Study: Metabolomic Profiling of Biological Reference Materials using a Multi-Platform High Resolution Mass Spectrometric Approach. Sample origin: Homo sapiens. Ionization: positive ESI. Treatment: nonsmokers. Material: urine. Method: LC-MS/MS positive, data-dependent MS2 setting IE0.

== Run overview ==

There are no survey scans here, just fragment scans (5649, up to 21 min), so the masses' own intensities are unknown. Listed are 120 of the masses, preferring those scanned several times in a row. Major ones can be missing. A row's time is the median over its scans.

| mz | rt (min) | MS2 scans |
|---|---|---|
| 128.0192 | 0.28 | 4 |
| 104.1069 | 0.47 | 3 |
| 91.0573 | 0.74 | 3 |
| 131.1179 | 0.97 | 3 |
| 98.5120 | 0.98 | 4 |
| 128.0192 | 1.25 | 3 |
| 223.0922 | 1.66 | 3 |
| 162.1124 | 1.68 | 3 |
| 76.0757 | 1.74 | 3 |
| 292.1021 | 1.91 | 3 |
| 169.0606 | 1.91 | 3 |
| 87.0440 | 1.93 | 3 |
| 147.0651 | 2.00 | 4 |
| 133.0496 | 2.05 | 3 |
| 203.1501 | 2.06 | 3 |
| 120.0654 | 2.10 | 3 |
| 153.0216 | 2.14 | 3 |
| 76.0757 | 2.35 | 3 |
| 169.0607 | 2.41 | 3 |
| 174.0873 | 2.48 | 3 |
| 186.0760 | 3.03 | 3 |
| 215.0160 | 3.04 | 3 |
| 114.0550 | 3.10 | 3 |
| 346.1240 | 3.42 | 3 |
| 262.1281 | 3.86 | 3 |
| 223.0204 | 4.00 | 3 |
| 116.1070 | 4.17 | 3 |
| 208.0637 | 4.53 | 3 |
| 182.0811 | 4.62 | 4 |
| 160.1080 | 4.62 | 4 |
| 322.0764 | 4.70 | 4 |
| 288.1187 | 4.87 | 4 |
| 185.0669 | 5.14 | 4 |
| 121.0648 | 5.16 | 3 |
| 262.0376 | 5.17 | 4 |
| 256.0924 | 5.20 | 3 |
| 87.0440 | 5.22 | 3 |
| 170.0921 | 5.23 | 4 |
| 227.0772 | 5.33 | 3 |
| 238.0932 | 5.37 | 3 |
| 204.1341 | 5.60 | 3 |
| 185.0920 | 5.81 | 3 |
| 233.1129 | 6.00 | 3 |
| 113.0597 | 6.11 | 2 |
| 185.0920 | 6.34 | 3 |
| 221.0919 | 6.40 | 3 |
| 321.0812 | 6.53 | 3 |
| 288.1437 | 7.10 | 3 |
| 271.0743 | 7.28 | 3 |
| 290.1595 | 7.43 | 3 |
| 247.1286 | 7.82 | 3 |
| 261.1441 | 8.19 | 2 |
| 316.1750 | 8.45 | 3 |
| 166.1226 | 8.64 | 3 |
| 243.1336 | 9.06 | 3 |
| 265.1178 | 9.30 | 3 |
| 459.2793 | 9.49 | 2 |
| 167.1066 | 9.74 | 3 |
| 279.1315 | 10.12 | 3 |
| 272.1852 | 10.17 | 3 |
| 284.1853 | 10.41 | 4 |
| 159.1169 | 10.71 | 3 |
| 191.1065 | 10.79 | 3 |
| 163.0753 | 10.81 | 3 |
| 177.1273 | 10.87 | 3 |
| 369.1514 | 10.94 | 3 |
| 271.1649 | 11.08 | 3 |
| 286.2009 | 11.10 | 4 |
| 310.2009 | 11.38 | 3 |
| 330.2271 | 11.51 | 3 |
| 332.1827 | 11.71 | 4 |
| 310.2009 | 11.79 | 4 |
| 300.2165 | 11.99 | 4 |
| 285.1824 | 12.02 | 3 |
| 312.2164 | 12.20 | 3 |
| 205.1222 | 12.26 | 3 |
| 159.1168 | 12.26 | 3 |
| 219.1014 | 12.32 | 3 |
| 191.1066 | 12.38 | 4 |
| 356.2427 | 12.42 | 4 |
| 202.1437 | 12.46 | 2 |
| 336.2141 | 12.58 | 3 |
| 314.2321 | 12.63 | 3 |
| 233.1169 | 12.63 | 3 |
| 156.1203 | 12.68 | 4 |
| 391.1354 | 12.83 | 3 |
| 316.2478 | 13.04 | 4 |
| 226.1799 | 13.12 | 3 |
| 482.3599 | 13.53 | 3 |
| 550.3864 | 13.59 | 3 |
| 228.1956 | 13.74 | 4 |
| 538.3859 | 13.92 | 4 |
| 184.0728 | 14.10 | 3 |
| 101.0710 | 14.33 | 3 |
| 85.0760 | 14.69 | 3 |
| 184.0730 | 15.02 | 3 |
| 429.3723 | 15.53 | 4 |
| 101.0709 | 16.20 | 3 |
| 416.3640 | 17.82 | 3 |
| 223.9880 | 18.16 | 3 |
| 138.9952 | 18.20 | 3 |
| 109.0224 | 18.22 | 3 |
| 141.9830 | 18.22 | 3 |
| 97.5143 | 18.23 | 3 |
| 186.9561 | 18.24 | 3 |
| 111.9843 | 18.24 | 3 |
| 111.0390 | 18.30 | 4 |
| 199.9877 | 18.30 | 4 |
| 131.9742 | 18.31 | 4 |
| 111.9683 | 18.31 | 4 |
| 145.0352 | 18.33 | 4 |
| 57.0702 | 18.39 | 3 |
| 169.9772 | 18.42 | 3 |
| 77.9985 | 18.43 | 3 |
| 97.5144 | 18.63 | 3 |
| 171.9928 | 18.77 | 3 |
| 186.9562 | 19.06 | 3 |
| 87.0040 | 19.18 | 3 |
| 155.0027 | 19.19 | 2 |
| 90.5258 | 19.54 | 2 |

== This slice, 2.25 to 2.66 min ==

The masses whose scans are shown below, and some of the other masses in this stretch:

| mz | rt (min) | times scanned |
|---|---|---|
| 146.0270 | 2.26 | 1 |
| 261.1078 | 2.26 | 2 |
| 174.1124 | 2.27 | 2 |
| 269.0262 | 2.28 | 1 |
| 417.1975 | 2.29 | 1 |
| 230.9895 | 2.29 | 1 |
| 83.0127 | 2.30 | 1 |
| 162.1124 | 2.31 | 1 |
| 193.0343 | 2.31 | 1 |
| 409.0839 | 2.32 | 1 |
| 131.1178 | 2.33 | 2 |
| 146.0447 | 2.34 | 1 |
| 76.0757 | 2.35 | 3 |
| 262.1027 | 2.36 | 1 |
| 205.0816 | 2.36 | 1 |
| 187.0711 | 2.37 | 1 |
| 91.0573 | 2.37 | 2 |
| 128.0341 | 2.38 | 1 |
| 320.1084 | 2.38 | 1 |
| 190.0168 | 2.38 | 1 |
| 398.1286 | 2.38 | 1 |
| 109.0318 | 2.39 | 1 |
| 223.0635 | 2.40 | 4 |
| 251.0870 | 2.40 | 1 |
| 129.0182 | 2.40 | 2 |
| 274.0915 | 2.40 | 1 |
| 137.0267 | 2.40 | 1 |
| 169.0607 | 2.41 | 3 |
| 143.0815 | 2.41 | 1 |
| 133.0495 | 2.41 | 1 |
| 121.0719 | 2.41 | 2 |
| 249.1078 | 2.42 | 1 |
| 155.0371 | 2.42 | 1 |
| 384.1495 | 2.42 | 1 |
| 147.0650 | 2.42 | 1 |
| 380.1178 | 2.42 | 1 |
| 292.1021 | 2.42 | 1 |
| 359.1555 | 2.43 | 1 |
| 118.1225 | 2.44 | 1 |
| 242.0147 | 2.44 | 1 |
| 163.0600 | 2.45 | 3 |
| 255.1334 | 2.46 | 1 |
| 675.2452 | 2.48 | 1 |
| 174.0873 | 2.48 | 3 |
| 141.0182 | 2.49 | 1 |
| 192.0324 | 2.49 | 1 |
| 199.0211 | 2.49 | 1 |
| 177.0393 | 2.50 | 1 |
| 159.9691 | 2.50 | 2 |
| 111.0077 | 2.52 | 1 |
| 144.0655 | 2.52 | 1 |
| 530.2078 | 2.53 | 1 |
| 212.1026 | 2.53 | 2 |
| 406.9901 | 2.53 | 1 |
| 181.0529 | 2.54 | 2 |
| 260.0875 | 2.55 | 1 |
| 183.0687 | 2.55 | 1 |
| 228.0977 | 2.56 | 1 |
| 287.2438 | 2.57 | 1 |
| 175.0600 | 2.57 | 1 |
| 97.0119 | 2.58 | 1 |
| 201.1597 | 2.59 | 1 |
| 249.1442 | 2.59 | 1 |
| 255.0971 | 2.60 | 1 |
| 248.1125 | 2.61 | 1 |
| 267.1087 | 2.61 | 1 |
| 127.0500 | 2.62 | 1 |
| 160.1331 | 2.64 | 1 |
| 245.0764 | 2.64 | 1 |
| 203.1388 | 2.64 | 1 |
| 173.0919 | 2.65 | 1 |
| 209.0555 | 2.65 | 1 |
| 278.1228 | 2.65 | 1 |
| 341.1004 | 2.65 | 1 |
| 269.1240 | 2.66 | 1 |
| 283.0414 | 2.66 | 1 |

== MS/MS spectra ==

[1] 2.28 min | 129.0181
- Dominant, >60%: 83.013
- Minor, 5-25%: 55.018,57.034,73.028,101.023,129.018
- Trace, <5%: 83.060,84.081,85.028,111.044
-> The ion is C5H5O4+. Estimated probability 1.00.
Assigned peaks:
  55.018: C3H3O+ (loss of C2H2O3)
  57.034: C3H5O+ (loss of C2O3)
  73.028: C3H5O2+ (loss of C2O2)
  83.013: C4H3O2+ (loss of CH2O2)
  85.028: C4H5O2+ (loss of CO2)
  101.023: C4H5O3+ (loss of CO)
  129.018: C5H5O4+ precursor

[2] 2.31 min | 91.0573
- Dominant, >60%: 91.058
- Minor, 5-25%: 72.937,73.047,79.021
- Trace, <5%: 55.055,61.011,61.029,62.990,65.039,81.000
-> Mass differences fit H2O to 73.047.

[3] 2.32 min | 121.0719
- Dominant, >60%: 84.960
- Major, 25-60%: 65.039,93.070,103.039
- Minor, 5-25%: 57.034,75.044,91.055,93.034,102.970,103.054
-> Best ion formula, uncertain: C2H9N4O2+. Another ion of the same compound would help confirm this. Some main peaks are unassigned, so the spectrum may be mixed.

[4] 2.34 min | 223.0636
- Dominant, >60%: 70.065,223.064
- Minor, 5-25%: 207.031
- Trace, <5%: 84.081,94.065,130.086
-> Reads as metal adduct ion. This scan alone may not settle the call. Estimated probability 0.94.

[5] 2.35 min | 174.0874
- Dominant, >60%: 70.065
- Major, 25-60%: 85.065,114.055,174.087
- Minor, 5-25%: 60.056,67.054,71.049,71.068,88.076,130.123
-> C6H12N3O3+; most likely C6H11N3O3 as [M+H]+. No structure assigned. Estimated probability 0.87.
Assigned peaks:
  67.054: C5H7+
  70.065: C4H8N+
  71.049: C4H7O+
  85.065: C5H9O+ (loss of CH3N3O2)
  88.076: C4H10NO+ (loss of C2H2N2O2)
  114.055: C5H8NO2+ (loss of CH4N2O)
  174.087: C6H12N3O3+ precursor
Candidates for C6H11N3O3 [M+H]+, with the chance of each:
  2-oxoarginine, N=C(N)NCCCC(=O)C(=O)O: 38%
  5-(hydrazinylmethylideneamino)-2-oxopentanoic acid, NN=CNCCCC(=O)C(=O)O: 6%
  none of these: 56%

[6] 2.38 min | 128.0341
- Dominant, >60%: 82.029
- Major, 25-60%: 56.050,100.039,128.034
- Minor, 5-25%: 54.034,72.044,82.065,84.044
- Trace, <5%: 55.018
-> The ion is C5H6NO3+. Estimated probability 0.99.
Assigned peaks:
  54.034: C3H4N+ (loss of C2H2O3)
  56.050: C3H6N+ (loss of C2O3)
  72.044: C3H6NO+ (loss of C2O2)
  82.029: C4H4NO+ (loss of CH2O2)
  84.044: C4H6NO+ (loss of CO2)
  100.039: C4H6NO2+ (loss of CO)
  128.034: C5H6NO3+ precursor

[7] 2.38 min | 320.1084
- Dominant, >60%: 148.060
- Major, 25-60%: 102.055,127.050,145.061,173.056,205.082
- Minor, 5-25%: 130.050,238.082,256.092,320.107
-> C11H18N3O8+; most likely C11H17N3O8 as [M+H]+. No structure assigned. Estimated probability 1.00.
Assigned peaks:
  102.055: C4H8NO2+
  127.050: C5H7N2O2+
  130.050: C5H8NO3+
  145.061: C5H9N2O3+
  148.060: C5H10NO4+
  173.056: C6H9N2O4+
  205.082: C7H13N2O5+
  238.082: C10H12N3O4+
  256.092: C10H14N3O5+ (loss of CH2O2 + H2O)
  320.107: C11H18N3O8+ precursor
Candidates for C11H17N3O8 [M+H]+, with the chance of each:
  Asp-Gly-Glu, NC(CC(=O)O)C(=O)NCC(=O)NC(CCC(=O)O)C(=O)O: 26%
  NC(CC(=O)NCC(=O)NC(CCC(=O)O)C(=O)O)C(=O)O (in silico): 4%
  none of these: 70%

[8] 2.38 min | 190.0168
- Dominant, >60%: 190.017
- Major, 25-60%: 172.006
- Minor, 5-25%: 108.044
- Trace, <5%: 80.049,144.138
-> C6H8NO4S+; most likely C6H7NO4S as [M+H]+. No structure assigned. Estimated probability 0.98.
Assigned peaks:
  108.044: C6H6NO+ (loss of H2O3S)
  172.006: C6H6NO3S+ (loss of H2O)
  190.017: C6H8NO4S+ precursor

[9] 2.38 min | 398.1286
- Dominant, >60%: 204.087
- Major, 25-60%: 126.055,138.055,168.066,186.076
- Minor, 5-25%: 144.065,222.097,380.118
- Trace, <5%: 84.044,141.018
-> [M+H]+ of C14H23NO12; a weak lead is beta-GlcpA-(1->3)-GalpNAc, CC(=O)NC1C(O)OC(CO)C(O)C1OC1OC(C(=O)O)C(O)C(O)C1O or something close to it. Estimated probability 0.57.
Assigned peaks:
  126.055: C6H8NO2+
  138.055: C7H8NO2+
  141.018: C6H5O4+
  144.065: C6H10NO3+
  168.066: C8H10NO3+
  186.076: C8H12NO4+
  204.087: C8H14NO5+
  222.097: C8H16NO6+
  380.118: C14H22NO11+ (loss of H2O)

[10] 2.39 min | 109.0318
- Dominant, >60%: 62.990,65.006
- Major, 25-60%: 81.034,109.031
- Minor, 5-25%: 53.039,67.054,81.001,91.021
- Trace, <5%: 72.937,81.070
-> C3H9O2S+; most likely C3H8O2S as [M+H]+. No structure assigned. Estimated probability 0.87.
Assigned peaks:
  62.990: CH3OS+ (loss of C2H6O)
  65.006: CH5OS+ (loss of C2H4O)
  81.001: CH5O2S+ (loss of C2H4)
  91.021: C3H7OS+ (loss of H2O)
  109.031: C3H9O2S+ precursor

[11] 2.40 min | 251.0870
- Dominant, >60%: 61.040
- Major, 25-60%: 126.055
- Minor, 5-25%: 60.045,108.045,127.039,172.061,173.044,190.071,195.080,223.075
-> Candidate ion formulas, none certain: C8H15N2O7+, score 0.89. Top candidate: [M+H]+ of C8H14N2O7. Under C8H15N2O7+: peaks explained: 190.071 C7H12NO5+, 173.044 C7H9O5+, 172.061 C7H10NO4+, 127.039 C6H7O3+, 126.055 C6H8NO2+, 108.045 C6H6NO+, 60.045 C2H6NO+.

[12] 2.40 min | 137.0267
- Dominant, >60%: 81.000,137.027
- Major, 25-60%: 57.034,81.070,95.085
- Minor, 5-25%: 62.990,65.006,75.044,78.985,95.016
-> C4H9O3S+; most likely C4H8O3S as [M+H]+. No structure assigned. Estimated probability 0.74. Class: Sulfonyls.
Assigned peaks:
  57.034: C3H5O+ (loss of CH4O2S)
  62.990: CH3OS+ (loss of C3H6O2)
  65.006: CH5OS+ (loss of C3H4O2)
  75.044: C3H7O2+ (loss of CH2OS)
  78.985: CH3O2S+ (loss of C3H6O)
  81.000: CH5O2S+ (loss of C3H4O)
  95.016: C2H7O2S+ (loss of C2H2O)
  137.027: C4H9O3S+ precursor

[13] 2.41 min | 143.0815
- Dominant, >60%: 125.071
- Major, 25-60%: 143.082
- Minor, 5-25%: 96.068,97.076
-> The ion is C6H11N2O2+. Estimated probability 1.00.
Assigned peaks:
  97.076: C5H9N2+ (loss of CH2O2)
  125.071: C6H9N2O+ (loss of H2O)
  143.082: C6H11N2O2+ precursor

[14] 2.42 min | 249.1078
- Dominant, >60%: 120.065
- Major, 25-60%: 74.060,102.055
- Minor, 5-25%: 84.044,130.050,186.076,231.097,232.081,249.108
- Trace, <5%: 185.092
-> [M+H]+ of C9H16N2O6, probably gamma-glutamylthreonine, CC(O)C(NC(=O)CCC(N)C(=O)O)C(=O)O. Estimated probability 0.77.
Assigned peaks:
  74.060: C3H8NO+
  84.044: C4H6NO+
  102.055: C4H8NO2+ from *CCC(N)C(=O)O
  120.065: C4H10NO3+ from *NC(C(=O)O)C(C)O
  130.050: C5H8NO3+ from *C(=O)CCC(N)C(=O)O
  185.092: C8H13N2O3+ (loss of CH2O2 + H2O)
  186.076: C8H12NO4+ (loss of CH5NO2)
  231.097: C9H15N2O5+ (loss of H2O)
  232.081: C9H14NO6+ (loss of NH3)
  249.108: C9H17N2O6+ precursor
Candidates for C9H16N2O6 [M+H]+, with the chance of each:
  gamma-glutamylthreonine, CC(O)C(NC(=O)CCC(N)C(=O)O)C(=O)O: 77%
  none of these: 23%

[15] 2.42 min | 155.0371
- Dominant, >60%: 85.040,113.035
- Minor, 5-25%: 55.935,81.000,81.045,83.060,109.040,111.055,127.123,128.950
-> The ion is C4H11O4S+. Another ion of the same compound would help confirm this. Some main peaks are unassigned, so the spectrum may be mixed.

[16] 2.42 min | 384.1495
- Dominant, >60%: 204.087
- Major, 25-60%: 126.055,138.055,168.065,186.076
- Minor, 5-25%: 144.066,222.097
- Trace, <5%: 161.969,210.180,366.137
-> [M+H]+ of C14H25NO11: Gal.beta.1-4GlcNAc, CC(=O)NC1C(O)OC(CO)C(OC2OC(CO)C(O)C(O)C2O)C1O, or an isomer much like it. Estimated probability 0.99.
Assigned peaks:
  126.055: C6H8NO2+
  138.055: C7H8NO2+
  144.066: C6H10NO3+
  168.065: C8H10NO3+
  186.076: C8H12NO4+
  204.087: C8H14NO5+
  222.097: C8H16NO6+
Candidates for C14H25NO11 [M+H]+, with the chance of each:
  Gal.beta.1-4GlcNAc, CC(=O)NC1C(O)OC(CO)C(OC2OC(CO)C(O)C(O)C2O)C1O: 27%
  Glycan Lacto-N-biose, CC(=O)NC1C(O)OC(CO)C(O)C1OC1OC(CO)C(O)C(O)C1O: 14%
  beta-Galp-(1->6)-GlcNAcp, CC(=O)NC1C(O)OC(COC2OC(CO)C(O)C(O)C2O)C(O)C1O: 7%
  beta-GalpNAc-(1->2)-Galp, CC(=O)NC1C(OC2C(O)OC(CO)C(O)C2O)OC(CO)C(O)C1O: 3%
  none of these: 49%

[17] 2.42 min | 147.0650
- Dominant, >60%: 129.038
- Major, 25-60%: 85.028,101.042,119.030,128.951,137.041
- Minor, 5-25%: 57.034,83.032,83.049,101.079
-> C6H11O4+; most likely C6H10O4 as [M+H]+. No structure assigned. Some main peaks are unassigned, so the spectrum may be mixed.

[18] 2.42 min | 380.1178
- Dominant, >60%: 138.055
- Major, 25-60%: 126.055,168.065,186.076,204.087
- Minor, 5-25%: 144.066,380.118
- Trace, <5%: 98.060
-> Appears at about the same time as scan 9, and together they fit one molecule, C14H23NO12, as [M+H]+ there and [M+H-H2O]+ here. That would make the ion C14H22NO11+.
Assigned peaks:
  98.060: C5H8NO+
  126.055: C6H8NO2+
  138.055: C7H8NO2+
  144.066: C6H10NO3+
  168.065: C8H10NO3+
  186.076: C8H12NO4+
  204.087: C8H14NO5+
  380.118: C14H22NO11+ precursor
Candidates, with the chance of each:
  CC(=O)NC1C(O)OC(CO)C(O)C1OC1OC(C(=O)O)=CC(O)C1O as [M+H]+: 47%
  CC(=O)NC1C(O)OC(CO)C(OC2OC(C(=O)O)=CC(O)C2O)C1O as [M+H]+: 11%
  CC(=O)NC(C=O)C(OC1OC(C(=O)O)=CC(O)C1O)C(O)C(O)CO as [M+H]+: 7%
  CC(=O)NC1C(O)OC(CO)C(OC2OC(C(=O)O)C(O)C(O)C2O)C1O as [M+H-H2O]+: 7%
  beta-GlcpA-(1->3)-GalpNAc, CC(=O)NC1C(O)OC(CO)C(O)C1OC1OC(C(=O)O)C(O)C(O)C1O as [M+H-H2O]+: 5%
  none of these: 23%

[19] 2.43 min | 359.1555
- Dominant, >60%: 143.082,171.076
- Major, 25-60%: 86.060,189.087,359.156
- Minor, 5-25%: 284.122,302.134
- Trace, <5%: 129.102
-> C14H23N4O7+; most likely C14H22N4O7 as [M+H]+. No structure assigned. Estimated probability 1.00.
Assigned peaks:
  86.060: C4H8NO+
  143.082: C6H11N2O2+
  171.076: C7H11N2O3+
  189.087: C7H13N2O4+
  302.134: C12H20N3O6+ (loss of C2H3NO)
  359.156: C14H23N4O7+ precursor
Candidates for C14H22N4O7 [M+H]+, with the chance of each:
  NCC(=O)N1CC(O)CC1C(=O)N1CC(O)CC1C(=O)NCC(=O)O (in silico): 17%
  none of these: 83%

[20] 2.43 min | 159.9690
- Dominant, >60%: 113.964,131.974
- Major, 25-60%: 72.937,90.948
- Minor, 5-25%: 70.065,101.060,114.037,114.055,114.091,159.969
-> Reads as inorganic or metal-containing ion. Estimated probability 0.80.

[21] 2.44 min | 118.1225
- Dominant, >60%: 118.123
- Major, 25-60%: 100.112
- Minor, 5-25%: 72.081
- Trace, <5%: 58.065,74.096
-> [M+H]+ of C6H15NO, probably N,N-Diethylethanolamine, CCN(CC)CCO. Estimated probability 0.74.
Assigned peaks:
  72.081: C4H10N+ (loss of C2H6O)
  74.096: C4H12N+ (loss of C2H4O)
  100.112: C6H14N+ (loss of H2O)
  118.123: C6H16NO+ precursor
Candidates for C6H15NO [M+H]+, with the chance of each:
  N,N-Diethylethanolamine, CCN(CC)CCO: 74%
  none of these: 26%

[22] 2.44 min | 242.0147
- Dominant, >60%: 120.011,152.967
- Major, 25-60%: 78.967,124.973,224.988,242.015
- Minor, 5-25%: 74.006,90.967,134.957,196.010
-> [M+H]+ of C6H11NO5S2, probably 3-Mercaptolactate-cysteine disulfide, NC(CSSCC(O)C(=O)O)C(=O)O. Estimated probability 0.75. Class: Carboxylic acids and derivatives.
Assigned peaks:
  74.006: C2H4NS+
  78.967: CH3S2+
  90.967: C2H3S2+
  120.011: C3H6NO2S+
  124.973: C2H5O2S2+
  134.957: C3H3O2S2+
  152.967: C3H5O3S2+ (loss of C3H7NO2)
  196.010: C5H10NO3S2+ (loss of CH2O2)
  224.988: C6H9O5S2+ (loss of NH3)
  242.015: C6H12NO5S2+ precursor
Candidates for C6H11NO5S2 [M+H]+, with the chance of each:
  3-Mercaptolactate-cysteine disulfide, NC(CSSCC(O)C(=O)O)C(=O)O: 75%
  none of these: 25%

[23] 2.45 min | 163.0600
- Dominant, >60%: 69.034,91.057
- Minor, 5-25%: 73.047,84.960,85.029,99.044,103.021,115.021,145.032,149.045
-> The ion is C6H11O5+.

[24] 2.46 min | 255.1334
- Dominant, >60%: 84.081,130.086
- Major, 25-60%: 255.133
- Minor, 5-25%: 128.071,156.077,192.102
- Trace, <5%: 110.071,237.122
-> C12H19N2O4+; most likely C12H18N2O4 as [M+H]+. No structure assigned. Estimated probability 0.95.
Assigned peaks:
  84.081: C5H10N+
  128.071: C6H10NO2+
  130.086: C6H12NO2+
  192.102: C11H14NO2+ (loss of CH5NO2)
  255.133: C12H19N2O4+ precursor
Candidates for C12H18N2O4 [M+H]+, with the chance of each:
  Furosine, NC(CCCCNCC(=O)c1ccco1)C(=O)O: 19%
  none of these: 81%

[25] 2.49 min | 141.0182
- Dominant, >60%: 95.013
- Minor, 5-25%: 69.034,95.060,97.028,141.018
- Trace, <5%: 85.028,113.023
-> The ion is C6H5O4+. May be an in-source fragment. Estimated probability 1.00.
Assigned peaks:
  69.034: C4H5O+ (loss of C2O3)
  95.013: C5H3O2+ (loss of CH2O2)
  97.028: C5H5O2+ (loss of CO2)
  113.023: C5H5O3+ (loss of CO)
  141.018: C6H5O4+ precursor

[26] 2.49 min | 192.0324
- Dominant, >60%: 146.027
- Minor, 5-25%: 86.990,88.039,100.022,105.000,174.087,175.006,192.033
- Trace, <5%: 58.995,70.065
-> Level 3: related to the [M+H]+ ion of a known compound, CC(NC(CS)C(=O)O)C(=O)O, with -H2 (-2.0157 Da). (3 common, 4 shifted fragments) Likely C6H9NO4S, observed as [M+H]+. Probably two fewer hydrogens (one more ring or double bond); the site is not known.
Assigned peaks:
  58.995: C2H3S+
  86.990: C3H3OS+
  88.039: C3H6NO2+
  100.022: C4H6NS+ (loss of C2H4O4)
  105.000: C3H5O2S+ (loss of C3H5NO2)
  146.027: C5H8NO2S+ (loss of CH2O2)
  192.033: C6H10NO4S+ precursor

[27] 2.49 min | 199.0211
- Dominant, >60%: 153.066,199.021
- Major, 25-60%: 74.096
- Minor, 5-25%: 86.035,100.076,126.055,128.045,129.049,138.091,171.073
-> The ion is C6H8NaO6+. Another ion of the same compound would help confirm this.

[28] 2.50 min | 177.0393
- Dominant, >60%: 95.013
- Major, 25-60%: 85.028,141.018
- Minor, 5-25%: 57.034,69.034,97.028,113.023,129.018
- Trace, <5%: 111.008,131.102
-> Putatively Ascorbic acid (C6H8O6, [M+H]+): O=C1OC(C(O)CO)C(O)=C1O Alternative with the same formula: OCC(O)c1oc(O)c(O)c1O.
Assigned peaks:
  57.034: C3H5O+
  69.034: C4H5O+
  85.028: C4H5O2+ (loss of C2H4O4)
  95.013: C5H3O2+
  97.028: C5H5O2+ (loss of CH4O4)
  111.008: C5H3O3+
  113.023: C5H5O3+ (loss of CH2O2 + H2O)
  129.018: C5H5O4+ (loss of CH4O2)
  141.018: C6H5O4+ (loss of 2 H2O)

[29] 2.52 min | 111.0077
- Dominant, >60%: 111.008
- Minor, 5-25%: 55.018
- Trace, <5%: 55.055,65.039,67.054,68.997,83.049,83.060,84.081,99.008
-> Best ion formula, uncertain: C5H3O3+. Estimated probability 0.81.
Assigned peaks:
  55.018: C3H3O+ (loss of C2O2)
  68.997: C3HO2+ (loss of C2H2O)
  111.008: C5H3O3+ precursor

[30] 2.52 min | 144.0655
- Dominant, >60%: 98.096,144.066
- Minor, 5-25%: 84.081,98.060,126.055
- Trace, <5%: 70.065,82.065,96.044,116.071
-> C6H10NO3+; most likely C6H9NO3 as [M+H]+. No structure assigned.

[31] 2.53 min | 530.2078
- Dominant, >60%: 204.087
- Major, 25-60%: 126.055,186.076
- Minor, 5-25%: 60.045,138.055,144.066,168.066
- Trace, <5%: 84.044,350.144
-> C20H36NO15+; most likely C20H35NO15 as [M+H]+. No structure assigned. Estimated probability 0.97.
Assigned peaks:
  60.045: C2H6NO+
  84.044: C4H6NO+
  126.055: C6H8NO2+
  138.055: C7H8NO2+
  144.066: C6H10NO3+
  168.066: C8H10NO3+
  186.076: C8H12NO4+
  204.087: C8H14NO5+
Candidates for C20H35NO15 [M+H]+, with the chance of each:
  Glycan A-Trisaccharide, CC(=O)NC1C(OC2C(O)C(CO)OC(O)C2OC2OC(C)C(O)C(O)C2O)OC(CO)C(O)C1O: 21%
  globo-H, CC(=O)NC1C(O)OC(CO)C(O)C1OC1OC(CO)C(O)C(O)C1OC1OC(C)C(O)C(O)C1O: 10%
  Glycan Le-X Trisaccharide, CC(=O)NC1C(O)OC(CO)C(OC2OC(CO)C(O)C(O)C2O)C1OC1OC(C)C(O)C(O)C1O: 5%
  Glycan Le-A Trisaccharide, CC(=O)NC1C(O)OC(CO)C(OC2OC(C)C(O)C(O)C2O)C1OC1OC(CO)C(O)C(O)C1O: 4%
  none of these: 60%

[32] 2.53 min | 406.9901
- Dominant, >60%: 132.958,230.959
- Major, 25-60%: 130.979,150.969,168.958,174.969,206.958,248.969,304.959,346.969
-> Reads as inorganic or metal-containing ion. Estimated probability 0.80.

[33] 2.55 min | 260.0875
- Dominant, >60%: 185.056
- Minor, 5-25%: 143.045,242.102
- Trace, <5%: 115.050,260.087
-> C9H14N3O6+; most likely C9H13N3O6 as [M+H]+. No structure assigned. Estimated probability 0.87.
Assigned peaks:
  115.050: C4H7N2O2+
  143.045: C5H7N2O3+
  185.056: C7H9N2O4+ (loss of C2H5NO2)
  260.087: C9H14N3O6+ precursor

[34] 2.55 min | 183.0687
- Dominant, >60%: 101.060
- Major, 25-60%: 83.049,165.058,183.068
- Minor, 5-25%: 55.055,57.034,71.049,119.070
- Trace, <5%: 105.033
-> C6H15O4S+; most likely C6H14O4S as [M+H]+. No structure assigned. Estimated probability 0.91.
Assigned peaks:
  55.055: C4H7+
  57.034: C3H5O+
  71.049: C4H7O+
  83.049: C5H7O+
  101.060: C5H9O2+
  119.070: C5H11O3+ (loss of CH4OS)
  165.058: C6H13O3S+ (loss of H2O)
  183.068: C6H15O4S+ precursor

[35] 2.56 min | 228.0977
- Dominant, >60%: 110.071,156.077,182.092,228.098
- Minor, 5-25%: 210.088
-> [M+H]+ of C9H13N3O4; probably 2-(1-carboxyethylamino)-3-(1H-imidazol-5-yl)propanoic acid, CC(NC(Cc1cnc[nH]1)C(=O)O)C(=O)O or a near isomer. Estimated probability 0.81.
Assigned peaks:
  110.071: C5H8N3+
  156.077: C6H10N3O2+ (loss of C3H4O2)
  182.092: C8H12N3O2+ (loss of CH2O2)
  210.088: C9H12N3O3+ (loss of H2O)
  228.098: C9H14N3O4+ precursor

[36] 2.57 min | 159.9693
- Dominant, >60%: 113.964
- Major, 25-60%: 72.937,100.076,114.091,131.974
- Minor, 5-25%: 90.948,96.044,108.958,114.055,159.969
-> Reads as inorganic or metal-containing ion. Estimated probability 0.80.

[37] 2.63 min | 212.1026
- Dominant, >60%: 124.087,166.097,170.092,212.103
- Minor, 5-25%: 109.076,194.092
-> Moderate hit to N-Acetyl-3-methylhistidine, CC(=O)NC(Cc1cncn1C)C(=O)O; C9H13N3O3 as [M+H]+. The formula is firmer than the structure.
Assigned peaks:
  109.076: C6H9N2+
  124.087: C6H10N3+ (loss of C3H4O3)
  166.097: C8H12N3O+ (loss of CH2O2)
  170.092: C7H12N3O2+ (loss of C2H2O)
  194.092: C9H12N3O2+ (loss of H2O)
  212.103: C9H14N3O3+ precursor

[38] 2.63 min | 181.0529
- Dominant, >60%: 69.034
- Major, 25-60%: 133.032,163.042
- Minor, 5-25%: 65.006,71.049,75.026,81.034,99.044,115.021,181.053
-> C6H13O4S+; most likely C6H12O4S as [M+H]+. No structure assigned. Estimated probability 0.72.
Assigned peaks:
  65.006: CH5OS+
  69.034: C4H5O+
  71.049: C4H7O+
  75.026: C3H7S+
  81.034: C5H5O+
  99.044: C5H7O2+
  115.021: C5H7OS+
  133.032: C5H9O2S+ (loss of CH4O2)
  163.042: C6H11O3S+ (loss of H2O)
  181.053: C6H13O4S+ precursor

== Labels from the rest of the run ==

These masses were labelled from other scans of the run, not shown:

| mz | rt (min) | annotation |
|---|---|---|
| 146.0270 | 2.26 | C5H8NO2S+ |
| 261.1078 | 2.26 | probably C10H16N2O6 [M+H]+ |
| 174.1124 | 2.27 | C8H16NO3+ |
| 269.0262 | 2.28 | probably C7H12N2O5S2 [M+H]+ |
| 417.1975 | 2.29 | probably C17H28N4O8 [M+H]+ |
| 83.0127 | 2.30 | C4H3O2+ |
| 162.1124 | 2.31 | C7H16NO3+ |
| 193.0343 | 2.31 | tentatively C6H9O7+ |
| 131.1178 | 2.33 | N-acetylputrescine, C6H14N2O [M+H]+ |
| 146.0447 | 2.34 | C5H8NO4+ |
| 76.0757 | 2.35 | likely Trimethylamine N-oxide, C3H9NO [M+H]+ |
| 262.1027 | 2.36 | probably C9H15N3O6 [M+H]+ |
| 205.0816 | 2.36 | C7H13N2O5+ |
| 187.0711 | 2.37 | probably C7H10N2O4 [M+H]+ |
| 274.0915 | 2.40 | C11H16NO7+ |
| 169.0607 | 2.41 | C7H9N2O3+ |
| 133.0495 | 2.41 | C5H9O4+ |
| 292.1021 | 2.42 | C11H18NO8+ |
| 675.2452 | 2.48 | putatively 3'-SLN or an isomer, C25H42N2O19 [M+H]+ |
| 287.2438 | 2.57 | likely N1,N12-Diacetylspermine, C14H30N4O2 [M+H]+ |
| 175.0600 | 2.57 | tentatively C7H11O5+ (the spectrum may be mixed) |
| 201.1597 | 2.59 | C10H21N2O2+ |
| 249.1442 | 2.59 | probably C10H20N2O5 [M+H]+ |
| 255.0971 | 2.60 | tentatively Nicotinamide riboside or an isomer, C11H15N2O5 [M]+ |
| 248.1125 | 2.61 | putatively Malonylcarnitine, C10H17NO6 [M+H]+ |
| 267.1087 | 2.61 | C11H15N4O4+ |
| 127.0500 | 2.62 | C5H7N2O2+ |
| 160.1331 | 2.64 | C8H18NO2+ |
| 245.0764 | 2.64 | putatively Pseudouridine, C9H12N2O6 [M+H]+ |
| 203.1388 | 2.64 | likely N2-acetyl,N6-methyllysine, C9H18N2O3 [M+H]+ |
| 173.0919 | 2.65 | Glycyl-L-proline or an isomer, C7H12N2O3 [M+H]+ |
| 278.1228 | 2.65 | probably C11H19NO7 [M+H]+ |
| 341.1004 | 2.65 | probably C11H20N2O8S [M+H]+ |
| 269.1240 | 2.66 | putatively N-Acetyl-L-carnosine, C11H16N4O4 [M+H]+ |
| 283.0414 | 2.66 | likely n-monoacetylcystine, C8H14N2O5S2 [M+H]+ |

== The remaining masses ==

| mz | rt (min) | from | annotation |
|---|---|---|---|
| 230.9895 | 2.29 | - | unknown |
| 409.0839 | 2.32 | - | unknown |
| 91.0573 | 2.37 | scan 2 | unknown |
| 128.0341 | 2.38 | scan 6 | C5H6NO3+ |
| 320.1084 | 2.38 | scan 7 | probably C11H17N3O8 [M+H]+ |
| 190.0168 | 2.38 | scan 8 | probably C6H7NO4S [M+H]+ |
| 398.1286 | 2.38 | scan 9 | tentatively beta-GlcpA-(1->3)-GalpNAc or an isomer, C14H23NO12 [M+H]+ |
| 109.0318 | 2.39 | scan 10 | probably C3H8O2S [M+H]+ |
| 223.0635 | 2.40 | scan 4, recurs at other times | probably a metal adduct ion (perhaps background, or a peak's tail) |
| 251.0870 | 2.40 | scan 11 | unknown |
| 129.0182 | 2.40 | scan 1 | C5H5O4+ |
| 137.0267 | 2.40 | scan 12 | probably C4H8O3S [M+H]+ |
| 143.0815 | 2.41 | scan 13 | C6H11N2O2+ |
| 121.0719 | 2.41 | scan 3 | tentatively C2H9N4O2+ (the spectrum may be mixed) |
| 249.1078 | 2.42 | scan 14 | likely gamma-glutamylthreonine, C9H16N2O6 [M+H]+ |
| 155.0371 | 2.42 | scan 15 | probably C4H11O4S+ (the spectrum may be mixed) |
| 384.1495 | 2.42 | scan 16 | Gal.beta.1-4GlcNAc or an isomer, C14H25NO11 [M+H]+ |
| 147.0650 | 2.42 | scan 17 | probably C6H10O4 [M+H]+ (the spectrum may be mixed) |
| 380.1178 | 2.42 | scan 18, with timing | probably [M+H-H2O]+ of the molecule that gives 398.1286 (tentatively beta-GlcpA-(1->3)-GalpNAc or an isomer) |
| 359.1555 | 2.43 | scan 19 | probably C14H22N4O7 [M+H]+ |
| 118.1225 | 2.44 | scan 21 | likely N,N-Diethylethanolamine, C6H15NO [M+H]+, usually a lab contaminant |
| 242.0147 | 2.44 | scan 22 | likely 3-Mercaptolactate-cysteine disulfide, C6H11NO5S2 [M+H]+ |
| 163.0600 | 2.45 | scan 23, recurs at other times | probably C6H11O5+ (perhaps background, or a peak's tail) |
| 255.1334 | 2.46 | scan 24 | probably C12H18N2O4 [M+H]+ |
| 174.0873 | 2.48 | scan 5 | probably C6H11N3O3 [M+H]+ |
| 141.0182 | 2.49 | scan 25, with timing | probably [M+H-2H2O]+ of the molecule that gives 177.0393 (putatively Ascorbic acid or an isomer) |
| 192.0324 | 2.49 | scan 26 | probably C6H9NO4S [M+H]+ |
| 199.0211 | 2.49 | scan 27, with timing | probably [M+Na]+ of the molecule that gives 177.0393 (putatively Ascorbic acid or an isomer) |
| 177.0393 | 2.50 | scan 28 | putatively Ascorbic acid or an isomer, C6H8O6 [M+H]+ |
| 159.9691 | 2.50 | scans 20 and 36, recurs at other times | probably an inorganic or metal-containing ion (perhaps background, or a peak's tail) |
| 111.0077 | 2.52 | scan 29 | tentatively C5H3O3+ |
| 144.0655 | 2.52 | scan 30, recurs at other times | probably C6H9NO3 [M+H]+ (perhaps background, or a peak's tail) |
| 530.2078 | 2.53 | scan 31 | probably C20H35NO15 [M+H]+ |
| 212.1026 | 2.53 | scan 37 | tentatively N-Acetyl-3-methylhistidine or an isomer, C9H13N3O3 [M+H]+ |
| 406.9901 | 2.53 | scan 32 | probably an inorganic or metal-containing ion |
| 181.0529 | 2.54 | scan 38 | probably C6H12O4S [M+H]+ |
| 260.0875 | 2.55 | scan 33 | probably C9H13N3O6 [M+H]+ |
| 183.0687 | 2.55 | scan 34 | probably C6H14O4S [M+H]+ |
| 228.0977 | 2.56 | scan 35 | likely 2-(1-carboxyethylamino)-3-(1H-imidazol-5-yl)propanoic acid or an isomer, C9H13N3O4 [M+H]+ |
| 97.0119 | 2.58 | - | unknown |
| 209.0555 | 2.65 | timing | probably [M+H-2H2O]+ of the molecule that gives 245.0764 (putatively Pseudouridine) |

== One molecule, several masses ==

- At 2.38 min, 2 masses probably come from one molecule, tentatively beta-GlcpA-(1->3)-GalpNAc or an isomer (C14H23NO12): 398.1286 [M+H]+ and 380.1178 [M+H-H2O]+.
- At 2.50 min, 3 masses probably come from one molecule, putatively Ascorbic acid or an isomer (C6H8O6): 177.0393 [M+H]+, 199.0211 [M+Na]+ and 141.0182 [M+H-2H2O]+.
- At 2.64 min, 2 masses probably come from one molecule, putatively Pseudouridine (C9H12N2O6): 245.0764 [M+H]+ and 209.0555 [M+H-2H2O]+.